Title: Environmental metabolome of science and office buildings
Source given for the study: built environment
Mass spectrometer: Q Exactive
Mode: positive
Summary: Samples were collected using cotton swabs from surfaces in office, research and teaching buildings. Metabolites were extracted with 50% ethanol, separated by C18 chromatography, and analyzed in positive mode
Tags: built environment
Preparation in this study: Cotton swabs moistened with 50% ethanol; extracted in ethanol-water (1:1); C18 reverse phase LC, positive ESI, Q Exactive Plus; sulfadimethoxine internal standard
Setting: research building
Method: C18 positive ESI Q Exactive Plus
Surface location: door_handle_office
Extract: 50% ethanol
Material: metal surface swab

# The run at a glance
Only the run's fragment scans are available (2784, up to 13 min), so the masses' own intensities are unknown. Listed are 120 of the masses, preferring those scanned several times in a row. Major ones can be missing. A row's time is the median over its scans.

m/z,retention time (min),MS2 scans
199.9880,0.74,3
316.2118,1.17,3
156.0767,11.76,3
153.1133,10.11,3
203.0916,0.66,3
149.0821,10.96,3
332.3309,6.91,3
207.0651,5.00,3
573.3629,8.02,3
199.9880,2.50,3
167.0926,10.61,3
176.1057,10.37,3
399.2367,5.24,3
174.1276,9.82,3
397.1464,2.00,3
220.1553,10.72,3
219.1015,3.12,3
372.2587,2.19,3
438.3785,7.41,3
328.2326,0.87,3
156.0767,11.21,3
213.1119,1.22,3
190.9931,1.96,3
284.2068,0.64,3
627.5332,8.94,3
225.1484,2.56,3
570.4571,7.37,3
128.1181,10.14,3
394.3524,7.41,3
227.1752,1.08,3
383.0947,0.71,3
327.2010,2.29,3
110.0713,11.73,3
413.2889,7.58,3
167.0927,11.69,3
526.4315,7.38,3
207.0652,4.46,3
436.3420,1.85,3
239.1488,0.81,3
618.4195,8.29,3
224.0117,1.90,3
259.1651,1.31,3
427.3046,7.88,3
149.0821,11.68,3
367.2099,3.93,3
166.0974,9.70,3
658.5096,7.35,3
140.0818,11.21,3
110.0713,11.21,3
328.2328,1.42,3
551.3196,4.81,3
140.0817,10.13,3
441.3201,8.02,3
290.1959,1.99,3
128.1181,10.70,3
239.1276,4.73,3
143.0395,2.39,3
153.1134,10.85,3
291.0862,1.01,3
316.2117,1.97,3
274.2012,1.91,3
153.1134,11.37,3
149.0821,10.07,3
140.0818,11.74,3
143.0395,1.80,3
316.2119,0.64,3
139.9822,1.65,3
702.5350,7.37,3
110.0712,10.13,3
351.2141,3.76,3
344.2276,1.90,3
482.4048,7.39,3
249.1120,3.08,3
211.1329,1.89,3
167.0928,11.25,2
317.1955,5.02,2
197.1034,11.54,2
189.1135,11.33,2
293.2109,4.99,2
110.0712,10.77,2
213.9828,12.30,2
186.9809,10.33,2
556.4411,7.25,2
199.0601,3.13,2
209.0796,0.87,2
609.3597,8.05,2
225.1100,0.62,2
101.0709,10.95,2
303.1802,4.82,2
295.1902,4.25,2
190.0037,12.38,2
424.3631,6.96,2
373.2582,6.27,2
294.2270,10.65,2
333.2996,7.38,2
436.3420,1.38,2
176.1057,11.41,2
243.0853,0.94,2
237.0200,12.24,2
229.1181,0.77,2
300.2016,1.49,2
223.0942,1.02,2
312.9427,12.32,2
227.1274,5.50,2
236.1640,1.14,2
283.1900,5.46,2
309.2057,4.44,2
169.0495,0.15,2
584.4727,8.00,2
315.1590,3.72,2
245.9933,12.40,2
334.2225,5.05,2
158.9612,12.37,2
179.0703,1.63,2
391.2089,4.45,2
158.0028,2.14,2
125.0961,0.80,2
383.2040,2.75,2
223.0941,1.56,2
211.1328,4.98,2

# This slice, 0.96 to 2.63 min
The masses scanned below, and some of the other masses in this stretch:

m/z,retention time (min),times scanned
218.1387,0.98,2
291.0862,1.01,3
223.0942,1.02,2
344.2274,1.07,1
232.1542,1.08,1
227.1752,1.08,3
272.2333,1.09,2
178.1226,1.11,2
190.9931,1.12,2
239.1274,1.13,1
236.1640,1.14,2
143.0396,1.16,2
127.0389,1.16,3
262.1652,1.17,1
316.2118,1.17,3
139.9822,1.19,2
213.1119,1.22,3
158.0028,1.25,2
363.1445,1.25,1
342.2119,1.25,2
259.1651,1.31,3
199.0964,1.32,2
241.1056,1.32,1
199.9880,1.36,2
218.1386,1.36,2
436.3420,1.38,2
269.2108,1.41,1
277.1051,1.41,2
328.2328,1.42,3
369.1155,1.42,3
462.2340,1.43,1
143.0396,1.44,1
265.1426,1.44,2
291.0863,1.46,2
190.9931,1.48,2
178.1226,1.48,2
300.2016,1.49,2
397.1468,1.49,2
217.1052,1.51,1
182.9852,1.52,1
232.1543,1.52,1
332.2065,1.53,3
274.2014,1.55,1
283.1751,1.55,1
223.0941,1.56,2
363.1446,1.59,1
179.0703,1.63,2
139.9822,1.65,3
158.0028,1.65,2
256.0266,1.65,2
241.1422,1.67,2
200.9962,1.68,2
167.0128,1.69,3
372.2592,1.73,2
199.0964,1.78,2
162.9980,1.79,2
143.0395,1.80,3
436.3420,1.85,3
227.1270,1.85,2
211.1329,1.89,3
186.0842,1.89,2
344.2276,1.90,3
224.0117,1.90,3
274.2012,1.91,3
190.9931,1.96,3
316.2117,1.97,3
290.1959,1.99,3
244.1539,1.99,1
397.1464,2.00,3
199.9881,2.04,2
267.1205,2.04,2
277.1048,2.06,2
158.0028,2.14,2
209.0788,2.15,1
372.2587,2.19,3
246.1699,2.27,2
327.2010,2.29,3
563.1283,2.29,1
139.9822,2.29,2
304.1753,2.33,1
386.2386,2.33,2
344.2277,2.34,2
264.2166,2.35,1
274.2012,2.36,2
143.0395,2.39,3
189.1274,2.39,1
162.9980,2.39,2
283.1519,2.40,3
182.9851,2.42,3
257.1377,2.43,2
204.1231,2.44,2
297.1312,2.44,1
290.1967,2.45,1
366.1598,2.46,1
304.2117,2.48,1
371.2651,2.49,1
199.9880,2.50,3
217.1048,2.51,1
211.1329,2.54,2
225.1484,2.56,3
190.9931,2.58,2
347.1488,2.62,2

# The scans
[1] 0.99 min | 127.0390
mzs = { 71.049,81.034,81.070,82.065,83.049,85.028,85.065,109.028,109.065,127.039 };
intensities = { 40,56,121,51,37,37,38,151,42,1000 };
Composition C6H7O3+; not identified further. Confidence 1.00.
Annotated peaks: 71.049 C4H7O+ loss of C2O2; 81.034 C5H5O+ loss of CH2O2; 83.049 C5H7O+ loss of CO2; 85.028 C4H5O2+ loss of C2H2O; 109.028 C6H5O2+ loss of H2O; 127.039 C6H7O3+ (precursor)

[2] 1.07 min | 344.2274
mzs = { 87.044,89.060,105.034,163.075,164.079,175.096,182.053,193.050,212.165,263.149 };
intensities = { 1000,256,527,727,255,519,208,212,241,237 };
Composition C14H34NO8+; not identified further. Confidence 0.93.
Annotated peaks: 87.044 C4H7O2+; 89.060 C4H9O2+; 105.034 C7H5O+; 163.075 C10H11O2+; 175.096 C8H15O4+; 212.165 C12H22NO2+; 263.149 C12H23O6+

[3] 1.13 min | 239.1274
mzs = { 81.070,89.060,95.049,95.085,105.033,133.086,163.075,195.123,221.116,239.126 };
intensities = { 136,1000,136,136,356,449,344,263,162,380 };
Ion C13H19O4+, likely [M+H]+ of C13H18O4; structure open. Confidence 0.81.
Annotated peaks: 81.070 C6H9+ loss of C7H10O4; 89.060 C4H9O2+ loss of C9H10O2; 95.049 C6H7O+ loss of C7H12O3; 95.085 C7H11+ loss of C6H8O4; 105.033 C7H5O+ loss of C6H14O3; 133.086 C6H13O3+ loss of C7H6O; 163.075 C10H11O2+ loss of C3H8O2; 221.116 C13H17O3+ loss of H2O; 239.126 C13H19O4+ (precursor)

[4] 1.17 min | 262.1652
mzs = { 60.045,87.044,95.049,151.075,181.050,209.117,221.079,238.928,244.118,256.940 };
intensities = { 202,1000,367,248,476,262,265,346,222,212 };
Composition C12H24NO5+; not identified further. Confidence 0.94.
Annotated peaks: 87.044 C4H7O2+ loss of C8H17NO3; 95.049 C6H7O+; 151.075 C9H11O2+; 209.117 C12H17O3+ loss of 2 H2O + NH3

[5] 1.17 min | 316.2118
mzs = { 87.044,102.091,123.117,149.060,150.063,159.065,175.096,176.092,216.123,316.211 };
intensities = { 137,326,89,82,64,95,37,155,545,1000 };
Ion C16H30NO5+, likely [M+H]+ of C16H29NO5; structure open. Confidence 0.98.
Structure candidates for C16H29NO5 [M+H]+, most likely first: COC(=O)CCC(=O)OCCN1C(C)(C)CC(O)CC1(C)C, p=49%; C=C(CC(=O)OC)OOCCN1C(C)(C)CC(O)CC1(C)C, p=6%; COC(=O)CCC(=O)OCCN1C(C)(C)CCC(O)C1(C)C, p=3%; none of these, p=42%
Annotated peaks: 87.044 C4H7O2+; 102.091 C5H12NO+; 123.117 C9H15+ loss of C7H15NO5; 149.060 C9H9O2+; 159.065 C7H11O4+ loss of C9H19NO; 175.096 C8H15O4+ loss of C8H15NO; 176.092 C7H14NO4+ loss of C9H16O; 216.123 C10H18NO4+ loss of C6H12O; 316.211 C16H30NO5+ (precursor)

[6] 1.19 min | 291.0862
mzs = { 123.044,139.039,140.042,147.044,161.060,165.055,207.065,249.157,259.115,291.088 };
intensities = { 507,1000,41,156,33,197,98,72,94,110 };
C15H14O6, seen as [M+H]+. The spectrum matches epicatechin, Oc1cc(O)c2c(c1)OC(c1ccc(O)c(O)c1)C(O)C2 (MSI level 2). Ambiguous: 3`,4,4`,5,7-Pentahydroxyflavan (Oc1cc(O)c2c(c1)OC(c1ccc(O)c(O)c1)CC2O) fits too. Class: Phenylpropanoids and polyketides / Flavonoids.
Annotated peaks: 123.044 C7H7O2+ loss of C8H8O4; 139.039 C7H7O3+ loss of C8H8O3; 147.044 C9H7O2+ loss of C6H8O4; 161.060 C10H9O2+ loss of C5H6O4; 165.055 C9H9O3+ loss of C6H6O3; 207.065 C11H11O4+ loss of C4H4O2; 291.088 C15H15O6+ (precursor)

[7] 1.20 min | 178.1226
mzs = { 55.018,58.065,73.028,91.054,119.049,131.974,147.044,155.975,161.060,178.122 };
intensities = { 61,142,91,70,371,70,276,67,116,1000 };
Composition C11H16NO+; not identified further. Confidence 0.94.
Structure candidates for C11H16NO [M]+, most likely first: trimethyl(phenacyl)azanium, C[N+](C)(C)CC(=O)c1ccccc1, p=33%; none of these, p=67%
Annotated peaks: 55.018 C3H3O+ loss of C8H13N; 58.065 C3H8N+ loss of C8H8O; 91.054 C7H7+ loss of C4H9NO; 119.049 C8H7O+ loss of C3H9N; 178.122 C11H16NO+ (precursor)

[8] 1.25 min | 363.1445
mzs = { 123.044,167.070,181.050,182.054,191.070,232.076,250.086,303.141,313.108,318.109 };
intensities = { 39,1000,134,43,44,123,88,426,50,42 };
Ion C19H23O7+, likely [M+H]+ of C19H22O7; structure open. Confidence 0.93.
Annotated peaks: 167.070 C9H11O3+ loss of C10H12O4; 181.050 C9H9O4+ loss of C10H14O3; 191.070 C11H11O3+ loss of C8H12O4; 313.108 C18H17O5+

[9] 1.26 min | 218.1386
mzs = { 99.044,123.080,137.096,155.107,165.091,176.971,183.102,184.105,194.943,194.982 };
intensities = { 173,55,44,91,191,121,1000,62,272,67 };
Ion C10H20NO4+, likely [M+NH4]+ of C10H16O4; structure open. Confidence 0.99.
Annotated peaks: 99.044 C5H7O2+ loss of C5H13NO2; 123.080 C8H11O+; 137.096 C9H13O+; 155.107 C9H15O2+ loss of CH5NO2; 165.091 C10H13O2+ loss of 2 H2O + NH3; 183.102 C10H15O3+ loss of H2O + NH3

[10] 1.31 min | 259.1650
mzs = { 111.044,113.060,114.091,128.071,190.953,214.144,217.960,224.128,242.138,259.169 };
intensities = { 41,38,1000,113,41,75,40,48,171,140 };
Ion C12H23N2O4+, likely [M+H]+ of C12H22N2O4; structure open. Confidence 0.95. Class: Fatty Acyls.
Structure candidates for C12H22N2O4 [M+H]+, most likely first: NC(=O)CCCCC(=O)NCCCCCC(=O)O (in silico), p=11%; none of these, p=89%
Annotated peaks: 111.044 C6H7O2+ loss of C6H16N2O2; 114.091 C6H12NO+ loss of C6H11NO3; 128.071 C6H10NO2+ loss of C6H13NO2; 214.144 C11H20NO3+ loss of CH3NO; 224.128 C12H18NO3+ loss of H2O + NH3; 242.138 C12H20NO4+ loss of NH3

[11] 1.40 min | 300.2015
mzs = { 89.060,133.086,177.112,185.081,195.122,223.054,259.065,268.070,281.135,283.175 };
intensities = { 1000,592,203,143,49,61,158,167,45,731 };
Best structure, with high confidence: Hexaethylene glycol, OCCOCCOCCOCCOCCOCCO (C12H26O7, [M+NH4]+). Confidence 0.90. Class: Organooxygen compounds.
Structure candidates for C12H26O7 [M+NH4]+, most likely first: Hexaethylene glycol, OCCOCCOCCOCCOCCOCCO, p=90%; none of these, p=10%
Annotated peaks: 89.060 C4H9O2+ (piece *CCOCCO); 133.086 C6H13O3+ (piece *CCOCCOCCO); 195.122 C8H19O5+ (piece *OCCOCCOCCOCCO); 283.175 C12H27O7+ loss of NH3

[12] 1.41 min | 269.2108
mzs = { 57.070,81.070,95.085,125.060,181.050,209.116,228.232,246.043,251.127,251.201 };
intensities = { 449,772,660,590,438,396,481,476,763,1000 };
Composition C16H29O3+; not identified further. Confidence 0.99.
Annotated peaks: 57.070 C4H9+; 81.070 C6H9+ loss of C10H20O3; 95.085 C7H11+ loss of C9H18O3; 125.060 C7H9O2+ loss of C9H20O; 251.201 C16H27O2+ loss of H2O

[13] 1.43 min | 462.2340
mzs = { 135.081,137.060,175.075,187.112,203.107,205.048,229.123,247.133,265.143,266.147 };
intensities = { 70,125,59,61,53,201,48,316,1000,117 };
Ion C21H36NO10+, likely [M+NH4]+ of C21H32O10; structure open. Confidence 0.94. Class: Prenol lipids.
Structure candidates for C21H32O10 [M+NH4]+, most likely first: dihydrophaseic acid 4-O-glucoside, CC(C=CC1(O)C2(C)COC1(C)CC(OC1OC(CO)C(O)C(O)C1O)C2)=CC(=O)O, p=26%; CC1C2(OC3OC(CO)C(O)C(O)C3O)CC34CC(=O)OC3(CC(O)C4C)C1(C)CO2, p=5%; none of these, p=69%
Annotated peaks: 135.081 C9H11O+; 137.060 C8H9O2+; 175.075 C11H11O2+; 187.112 C13H15O+; 203.107 C13H15O2+; 247.133 C15H19O3+; 265.143 C15H21O4+ loss of C6H15NO6

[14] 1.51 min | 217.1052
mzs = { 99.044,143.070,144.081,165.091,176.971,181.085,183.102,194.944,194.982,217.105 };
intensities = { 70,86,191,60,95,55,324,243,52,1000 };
Neutral losses: 2 H2O to 181.085. Fragments with one fitting formula: 143.070 C7H11O3+, 99.044 C5H7O2+.

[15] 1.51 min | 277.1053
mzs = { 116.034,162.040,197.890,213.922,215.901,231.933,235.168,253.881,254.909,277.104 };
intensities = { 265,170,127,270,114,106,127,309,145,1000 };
Best ion formula, uncertain: C13H18NaO5+. This scan alone may not settle the call. Some main peaks are unassigned, so the spectrum may be mixed.

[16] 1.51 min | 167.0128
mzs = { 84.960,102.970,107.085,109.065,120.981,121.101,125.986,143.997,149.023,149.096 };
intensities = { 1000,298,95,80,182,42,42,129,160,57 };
Likely inorganic or metal-containing ion. Confidence 0.80.

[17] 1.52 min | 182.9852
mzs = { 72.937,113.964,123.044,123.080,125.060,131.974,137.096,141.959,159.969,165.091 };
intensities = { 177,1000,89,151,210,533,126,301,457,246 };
Probably not a sample metabolite as such: iron adduct ion, FeC5H7N2O2+. This scan alone may not settle the call. Confidence 0.92.

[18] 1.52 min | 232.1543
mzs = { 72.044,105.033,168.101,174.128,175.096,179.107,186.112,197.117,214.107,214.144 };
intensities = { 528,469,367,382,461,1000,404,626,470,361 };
Best ion formula, uncertain: C11H22NO4+. Confidence 0.81.
Annotated peaks: 105.033 C7H5O+; 168.101 C9H14NO2+; 175.096 C8H15O4+ loss of C3H7N; 179.107 C11H15O2+ loss of 2 H2O + NH3; 186.112 C9H16NO3+ loss of C2H6O; 197.117 C11H17O3+ loss of H2O + NH3; 214.144 C11H20NO3+ loss of H2O

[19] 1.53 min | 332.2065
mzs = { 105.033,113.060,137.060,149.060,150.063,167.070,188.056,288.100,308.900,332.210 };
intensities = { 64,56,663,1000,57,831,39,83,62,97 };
Ion C16H30NO6+, likely [M+NH4]+ of C16H26O6; structure open. This scan alone may not settle the call. Confidence 0.72.
Annotated peaks: 105.033 C7H5O+; 113.060 C6H9O2+; 137.060 C8H9O2+; 149.060 C9H9O2+; 167.070 C9H11O3+; 332.210 C16H30NO6+ (precursor)

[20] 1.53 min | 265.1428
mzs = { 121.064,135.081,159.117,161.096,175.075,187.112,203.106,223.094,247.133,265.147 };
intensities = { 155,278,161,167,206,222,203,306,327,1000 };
Neutral losses: H2O to 247.133. Fragments with one fitting formula: 159.117 C12H15+, 135.081 C9H11O+, 121.064 C8H9O+.

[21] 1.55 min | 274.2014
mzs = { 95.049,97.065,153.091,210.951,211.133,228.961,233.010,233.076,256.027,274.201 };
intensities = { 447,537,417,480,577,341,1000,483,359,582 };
Composition C14H28NO4+; not identified further. This scan alone may not settle the call.

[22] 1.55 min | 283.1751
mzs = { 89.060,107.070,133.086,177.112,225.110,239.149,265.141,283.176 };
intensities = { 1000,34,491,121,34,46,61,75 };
Comes out with scan 11, and the two masses fit one molecule, C12H26O7, as [M+NH4]+ there and [M+H]+ here. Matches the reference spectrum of Hexaethylene glycol. Formula C12H26O7, ion [M+H]+, structure O(CCOCCOCCO)CCOCCOCCO. (Organic oxygen compounds / Organooxygen compounds).
Annotated peaks: 89.060 C4H9O2+ (piece *CCOCCO); 133.086 C6H13O3+ (piece *CCOCCOCCO); 177.112 C8H17O4+ (piece *CCOCCOCCOCCO); 239.149 C10H23O6+ loss of C2H4O; 283.176 C12H27O7+ (precursor)

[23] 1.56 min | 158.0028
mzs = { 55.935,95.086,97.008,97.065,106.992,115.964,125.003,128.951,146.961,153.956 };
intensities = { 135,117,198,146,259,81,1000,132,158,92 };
Unassigned.

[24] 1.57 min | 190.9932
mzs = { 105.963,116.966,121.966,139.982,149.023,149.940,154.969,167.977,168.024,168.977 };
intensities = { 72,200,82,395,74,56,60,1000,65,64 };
Likely inorganic or metal-containing ion. This scan alone may not settle the call. Confidence 0.78.

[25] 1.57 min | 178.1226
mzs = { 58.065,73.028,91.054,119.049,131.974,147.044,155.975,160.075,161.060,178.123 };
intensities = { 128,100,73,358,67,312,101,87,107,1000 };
Composition C11H16NO+; not identified further.

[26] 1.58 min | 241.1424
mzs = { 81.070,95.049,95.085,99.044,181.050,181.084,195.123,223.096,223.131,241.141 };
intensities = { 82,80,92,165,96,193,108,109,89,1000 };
Neutral losses: H2O to 223.131, C6H10O4 to 95.085. Fragments with one fitting formula: 99.044 C5H7O2+, 95.085 C7H11+, 95.049 C6H7O+, 81.070 C6H9+.

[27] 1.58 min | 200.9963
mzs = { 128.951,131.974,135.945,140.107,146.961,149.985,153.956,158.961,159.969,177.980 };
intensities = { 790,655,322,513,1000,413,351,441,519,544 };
Likely inorganic or metal-containing ion. Confidence 0.80.

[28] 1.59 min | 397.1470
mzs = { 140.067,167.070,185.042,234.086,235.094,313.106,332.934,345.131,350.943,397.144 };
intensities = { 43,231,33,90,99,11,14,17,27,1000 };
[M+Na]+ of C17H26O9; a weak lead is Dihydrosyringin, COc1cc(CCCO)cc(OC)c1OC1OC(CO)C(O)C(O)C1O or something close to it. Confidence 0.51.
Structure candidates for C17H26O9 [M+Na]+, most likely first: Dihydrosyringin, COc1cc(CCCO)cc(OC)c1OC1OC(CO)C(O)C(O)C1O, p=41%; none of these, p=59%
Annotated peaks: 167.070 C9H11O3+; 185.042 C6H10NaO5+; 234.086 C11H15NaO4+•; 235.094 C11H16NaO4+ loss of C6H10O5; 397.144 C17H26NaO9+ (precursor)

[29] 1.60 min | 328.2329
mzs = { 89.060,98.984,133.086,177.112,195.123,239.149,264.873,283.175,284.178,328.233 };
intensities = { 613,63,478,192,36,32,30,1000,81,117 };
Tentatively CCOCCOCCOCCOCCOCCOCCO (C14H30O7, [M+NH4]+). Confidence 0.62. Class: Organooxygen compounds.
Structure candidates for C14H30O7 [M+NH4]+, most likely first: CCOCCOCCOCCOCCOCCOCCO, p=62%; none of these, p=38%
Annotated peaks: 89.060 C4H9O2+; 133.086 C6H13O3+; 177.112 C8H17O4+; 283.175 C12H27O7+ loss of C2H7N; 328.233 C14H34NO7+ (precursor)

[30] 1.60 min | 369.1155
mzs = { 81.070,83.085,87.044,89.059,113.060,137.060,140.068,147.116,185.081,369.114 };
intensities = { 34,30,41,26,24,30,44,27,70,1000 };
Best ion formula, uncertain: C15H22NaO9+. This scan alone may not settle the call. Confidence 0.78.
Structure candidates for C15H22O9 [M+Na]+, most likely first: aucubin, OCC1=CC(O)C2C=COC(OC3OC(CO)C(O)C(O)C3O)C12, p=13%; none of these, p=87%
Annotated peaks: 81.070 C6H9+; 83.085 C6H11+; 87.044 C4H7O2+; 89.059 C4H9O2+; 113.060 C6H9O2+; 137.060 C8H9O2+; 147.116 C11H15+; 185.081 C9H13O4+ loss of C6H9NaO5; 369.114 C15H22NaO9+ (precursor)

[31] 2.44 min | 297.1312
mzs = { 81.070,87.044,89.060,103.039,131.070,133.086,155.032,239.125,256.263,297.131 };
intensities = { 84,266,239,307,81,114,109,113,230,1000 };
Best ion formula, uncertain: C13H22NaO6+. Another ion of the same compound would help confirm this. Confidence 0.53.
Annotated peaks: 81.070 C6H9+; 87.044 C4H7O2+; 89.060 C4H9O2+; 103.039 C4H7O3+ loss of C9H15NaO3; 131.070 C6H11O3+ loss of C7H11NaO3; 133.086 C6H13O3+ loss of C7H9NaO3; 155.032 C5H8NaO4+ loss of C8H14O2; 239.125 C11H20NaO4+ loss of C2H2O2; 297.131 C13H22NaO6+ (precursor)

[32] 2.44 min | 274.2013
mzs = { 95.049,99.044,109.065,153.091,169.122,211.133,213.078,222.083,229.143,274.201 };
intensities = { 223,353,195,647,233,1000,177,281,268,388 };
Best ion formula, uncertain: C14H28NO4+. Confidence 0.63.
Annotated peaks: 95.049 C6H7O+; 99.044 C5H7O2+ loss of C9H21NO2; 109.065 C7H9O+; 169.122 C10H17O2+ loss of C4H11NO2; 211.133 C12H19O3+; 229.143 C12H21O4+ loss of C2H7N; 274.201 C14H28NO4+ (precursor)

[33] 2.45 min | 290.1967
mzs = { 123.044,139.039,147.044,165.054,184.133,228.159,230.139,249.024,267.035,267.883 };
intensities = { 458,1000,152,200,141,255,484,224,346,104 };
Unknown.

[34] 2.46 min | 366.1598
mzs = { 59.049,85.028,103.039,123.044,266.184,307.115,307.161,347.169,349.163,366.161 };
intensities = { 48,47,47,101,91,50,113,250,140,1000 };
Best ion formula, uncertain: C17H26NaO7+. What was isolated is the M+1 isotope of that ion. Confidence 0.50.

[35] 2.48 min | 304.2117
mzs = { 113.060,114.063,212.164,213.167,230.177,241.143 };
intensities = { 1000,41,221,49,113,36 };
Best ion formula, uncertain: C15H30NO5+. Confidence 0.84.
Annotated peaks: 113.060 C6H9O2+ loss of C9H21NO3; 212.164 C12H22NO2+ loss of C3H8O3

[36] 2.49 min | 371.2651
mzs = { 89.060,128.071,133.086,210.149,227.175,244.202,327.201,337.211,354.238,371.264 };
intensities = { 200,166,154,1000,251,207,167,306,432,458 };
[M+H]+ of C18H34N4O4, probably N'-[6-[(6-amino-6-oxohexanoyl)amino]hexyl]hexanediamide, NC(=O)CCCCC(=O)NCCCCCCNC(=O)CCCCC(N)=O. Confidence 0.74.
Structure candidates for C18H34N4O4 [M+H]+, most likely first: N'-[6-[(6-amino-6-oxohexanoyl)amino]hexyl]hexanediamide, NC(=O)CCCCC(=O)NCCCCCCNC(=O)CCCCC(N)=O, p=74%; none of these, p=26%
Annotated peaks: 128.071 C6H10NO2+ (piece *C(=O)CCCCC(N)=O); 210.149 C12H20NO2+ loss of C6H15N3O2; 227.175 C12H23N2O2+ (piece *CCCCCCNC(=O)CCCCC(N)=O); 244.202 C12H26N3O2+ (piece *NCCCCCCNC(=O)CCCCC(N)=O); 354.238 C18H32N3O4+ loss of NH3; 371.264 C18H35N4O4+ (precursor)

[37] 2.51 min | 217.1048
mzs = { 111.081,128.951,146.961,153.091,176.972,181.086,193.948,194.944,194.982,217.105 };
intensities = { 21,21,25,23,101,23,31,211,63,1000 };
Unassigned.

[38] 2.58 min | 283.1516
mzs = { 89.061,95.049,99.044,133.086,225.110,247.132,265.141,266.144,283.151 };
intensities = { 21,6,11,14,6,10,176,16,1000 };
Ion C13H24NaO5+, likely [M+Na]+ of C13H24O5; structure open. Confidence 0.79.
Annotated peaks: 89.061 C4H9O2+ loss of C9H15NaO3; 99.044 C5H7O2+ loss of C8H17NaO3; 133.086 C6H13O3+ loss of C7H11NaO2; 265.141 C13H22NaO4+ loss of H2O; 283.151 C13H24NaO5+ (precursor)

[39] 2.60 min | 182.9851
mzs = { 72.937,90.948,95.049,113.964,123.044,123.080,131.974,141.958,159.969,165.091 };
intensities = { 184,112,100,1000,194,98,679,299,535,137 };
Probably not a sample metabolite as such: iron adduct ion, FeC5H7N2O2+. This scan alone may not settle the call. Confidence 0.92.

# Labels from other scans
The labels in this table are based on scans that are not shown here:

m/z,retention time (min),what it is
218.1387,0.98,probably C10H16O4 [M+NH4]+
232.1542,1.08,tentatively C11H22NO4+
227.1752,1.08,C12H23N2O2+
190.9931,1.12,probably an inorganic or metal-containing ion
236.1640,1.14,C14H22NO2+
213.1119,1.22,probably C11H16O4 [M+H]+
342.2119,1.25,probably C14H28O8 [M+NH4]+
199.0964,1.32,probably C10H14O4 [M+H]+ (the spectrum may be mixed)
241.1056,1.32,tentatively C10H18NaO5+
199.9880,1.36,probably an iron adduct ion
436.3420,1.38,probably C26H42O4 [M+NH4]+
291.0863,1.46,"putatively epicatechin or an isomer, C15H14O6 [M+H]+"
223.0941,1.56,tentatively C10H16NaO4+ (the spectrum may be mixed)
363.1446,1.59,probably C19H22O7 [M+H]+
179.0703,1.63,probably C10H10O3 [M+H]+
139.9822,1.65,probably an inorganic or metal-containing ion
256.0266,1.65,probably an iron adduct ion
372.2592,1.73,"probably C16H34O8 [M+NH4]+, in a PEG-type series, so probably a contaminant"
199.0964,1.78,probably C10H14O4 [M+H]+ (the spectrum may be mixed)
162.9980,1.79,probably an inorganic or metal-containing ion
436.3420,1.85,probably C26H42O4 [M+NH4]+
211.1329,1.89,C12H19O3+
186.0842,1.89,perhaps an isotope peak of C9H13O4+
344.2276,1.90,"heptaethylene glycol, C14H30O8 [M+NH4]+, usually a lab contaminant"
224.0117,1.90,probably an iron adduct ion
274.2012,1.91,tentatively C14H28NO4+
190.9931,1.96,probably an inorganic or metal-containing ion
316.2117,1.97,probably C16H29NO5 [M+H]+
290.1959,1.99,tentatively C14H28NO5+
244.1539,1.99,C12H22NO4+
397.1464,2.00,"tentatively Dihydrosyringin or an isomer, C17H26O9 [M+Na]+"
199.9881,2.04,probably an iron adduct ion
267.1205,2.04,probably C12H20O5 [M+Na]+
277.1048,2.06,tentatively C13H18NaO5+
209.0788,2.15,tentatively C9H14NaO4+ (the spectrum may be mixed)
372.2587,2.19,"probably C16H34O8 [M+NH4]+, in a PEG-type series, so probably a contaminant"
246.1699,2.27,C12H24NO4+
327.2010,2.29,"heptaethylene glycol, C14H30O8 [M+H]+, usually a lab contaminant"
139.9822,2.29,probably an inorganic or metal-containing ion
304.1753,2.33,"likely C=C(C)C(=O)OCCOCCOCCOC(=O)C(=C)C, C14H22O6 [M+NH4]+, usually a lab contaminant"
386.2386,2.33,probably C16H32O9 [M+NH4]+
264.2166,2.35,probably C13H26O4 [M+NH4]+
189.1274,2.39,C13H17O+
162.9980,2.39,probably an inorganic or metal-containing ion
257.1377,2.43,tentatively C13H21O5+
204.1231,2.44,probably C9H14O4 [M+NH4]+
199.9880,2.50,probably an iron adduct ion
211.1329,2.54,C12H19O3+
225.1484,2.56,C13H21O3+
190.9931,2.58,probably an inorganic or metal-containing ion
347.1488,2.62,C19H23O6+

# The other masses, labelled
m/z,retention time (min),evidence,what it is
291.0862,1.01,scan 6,"putatively epicatechin or an isomer, C15H14O6 [M+H]+"
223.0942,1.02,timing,probably [M+Na]+ of the molecule that gives 218.1387 (C10H16O4)
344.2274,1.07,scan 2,C14H34NO8+
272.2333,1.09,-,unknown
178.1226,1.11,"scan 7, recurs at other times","C11H16NO+ (perhaps background, or a peak's tail)"
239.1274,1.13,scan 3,probably C13H18O4 [M+H]+
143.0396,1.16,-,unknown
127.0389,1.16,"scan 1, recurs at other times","C6H7O3+ (perhaps background, or a peak's tail)"
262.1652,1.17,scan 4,C12H24NO5+
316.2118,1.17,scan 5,probably C16H29NO5 [M+H]+
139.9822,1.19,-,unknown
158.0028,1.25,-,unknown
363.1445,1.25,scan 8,probably C19H22O7 [M+H]+
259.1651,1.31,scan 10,probably C12H22N2O4 [M+H]+
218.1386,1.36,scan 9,probably C10H16O4 [M+NH4]+
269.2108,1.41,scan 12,C16H29O3+
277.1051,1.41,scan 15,tentatively C13H18NaO5+ (the spectrum may be mixed)
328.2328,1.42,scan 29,"tentatively CCOCCOCCOCCOCCOCCOCCO, C14H30O7 [M+NH4]+, usually a lab contaminant"
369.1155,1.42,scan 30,tentatively C15H22NaO9+
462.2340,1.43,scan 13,probably C21H32O10 [M+NH4]+
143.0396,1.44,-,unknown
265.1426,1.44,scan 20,unknown
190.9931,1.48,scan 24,probably an inorganic or metal-containing ion
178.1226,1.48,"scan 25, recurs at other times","probably C11H16NO+ (perhaps background, or a peak's tail)"
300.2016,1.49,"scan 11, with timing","probably [M+NH4]+ of the molecule that gives 283.1751 (putatively Hexaethylene glycol), usually a lab contaminant"
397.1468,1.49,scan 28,"tentatively Dihydrosyringin or an isomer, C17H26O9 [M+Na]+"
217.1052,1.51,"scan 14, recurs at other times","unknown (perhaps background, or a peak's tail)"
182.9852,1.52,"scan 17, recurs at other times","probably an iron adduct ion (perhaps background, or a peak's tail)"
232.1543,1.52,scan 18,tentatively C11H22NO4+
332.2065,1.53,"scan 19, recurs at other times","probably C16H26O6 [M+NH4]+ (perhaps background, or a peak's tail)"
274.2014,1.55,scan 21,probably C14H28NO4+
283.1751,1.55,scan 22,"putatively Hexaethylene glycol, C12H26O7 [M+H]+, usually a lab contaminant"
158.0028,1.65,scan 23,unknown
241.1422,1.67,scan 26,unknown
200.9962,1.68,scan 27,probably an inorganic or metal-containing ion
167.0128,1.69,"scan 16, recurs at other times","probably an inorganic or metal-containing ion (perhaps background, or a peak's tail)"
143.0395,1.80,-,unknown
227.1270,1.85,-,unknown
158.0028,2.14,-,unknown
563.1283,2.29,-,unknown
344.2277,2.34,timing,"probably [M+NH4]+ of the molecule that gives 327.2010 (heptaethylene glycol), usually a lab contaminant"
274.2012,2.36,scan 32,tentatively C14H28NO4+
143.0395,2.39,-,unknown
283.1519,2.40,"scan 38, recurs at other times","probably C13H24O5 [M+Na]+ (perhaps background, or a peak's tail)"
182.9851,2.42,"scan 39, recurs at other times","probably an iron adduct ion (perhaps background, or a peak's tail)"
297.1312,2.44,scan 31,tentatively C13H22NaO6+
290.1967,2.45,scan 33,unknown
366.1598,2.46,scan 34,perhaps an isotope peak of C17H26NaO7+
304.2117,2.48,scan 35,tentatively C15H30NO5+
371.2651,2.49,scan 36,"likely N'-[6-[(6-amino-6-oxohexanoyl)amino]hexyl]hexanediamide, C18H34N4O4 [M+H]+, usually a lab contaminant"
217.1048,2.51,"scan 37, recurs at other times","unknown (perhaps background, or a peak's tail)"

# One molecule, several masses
- At 0.98 min, 2 masses probably come from one molecule, C10H16O4: 218.1387 [M+NH4]+ and 223.0942 [M+Na]+.
- At 1.55 min, 2 masses probably come from one molecule, putatively Hexaethylene glycol (C12H26O7), usually a lab contaminant: 283.1751 [M+H]+ and 300.2016 [M+NH4]+.
- At 2.29 min, 2 masses probably come from one molecule, heptaethylene glycol (C14H30O8), usually a lab contaminant: 327.2010 [M+H]+ and 344.2277 [M+NH4]+.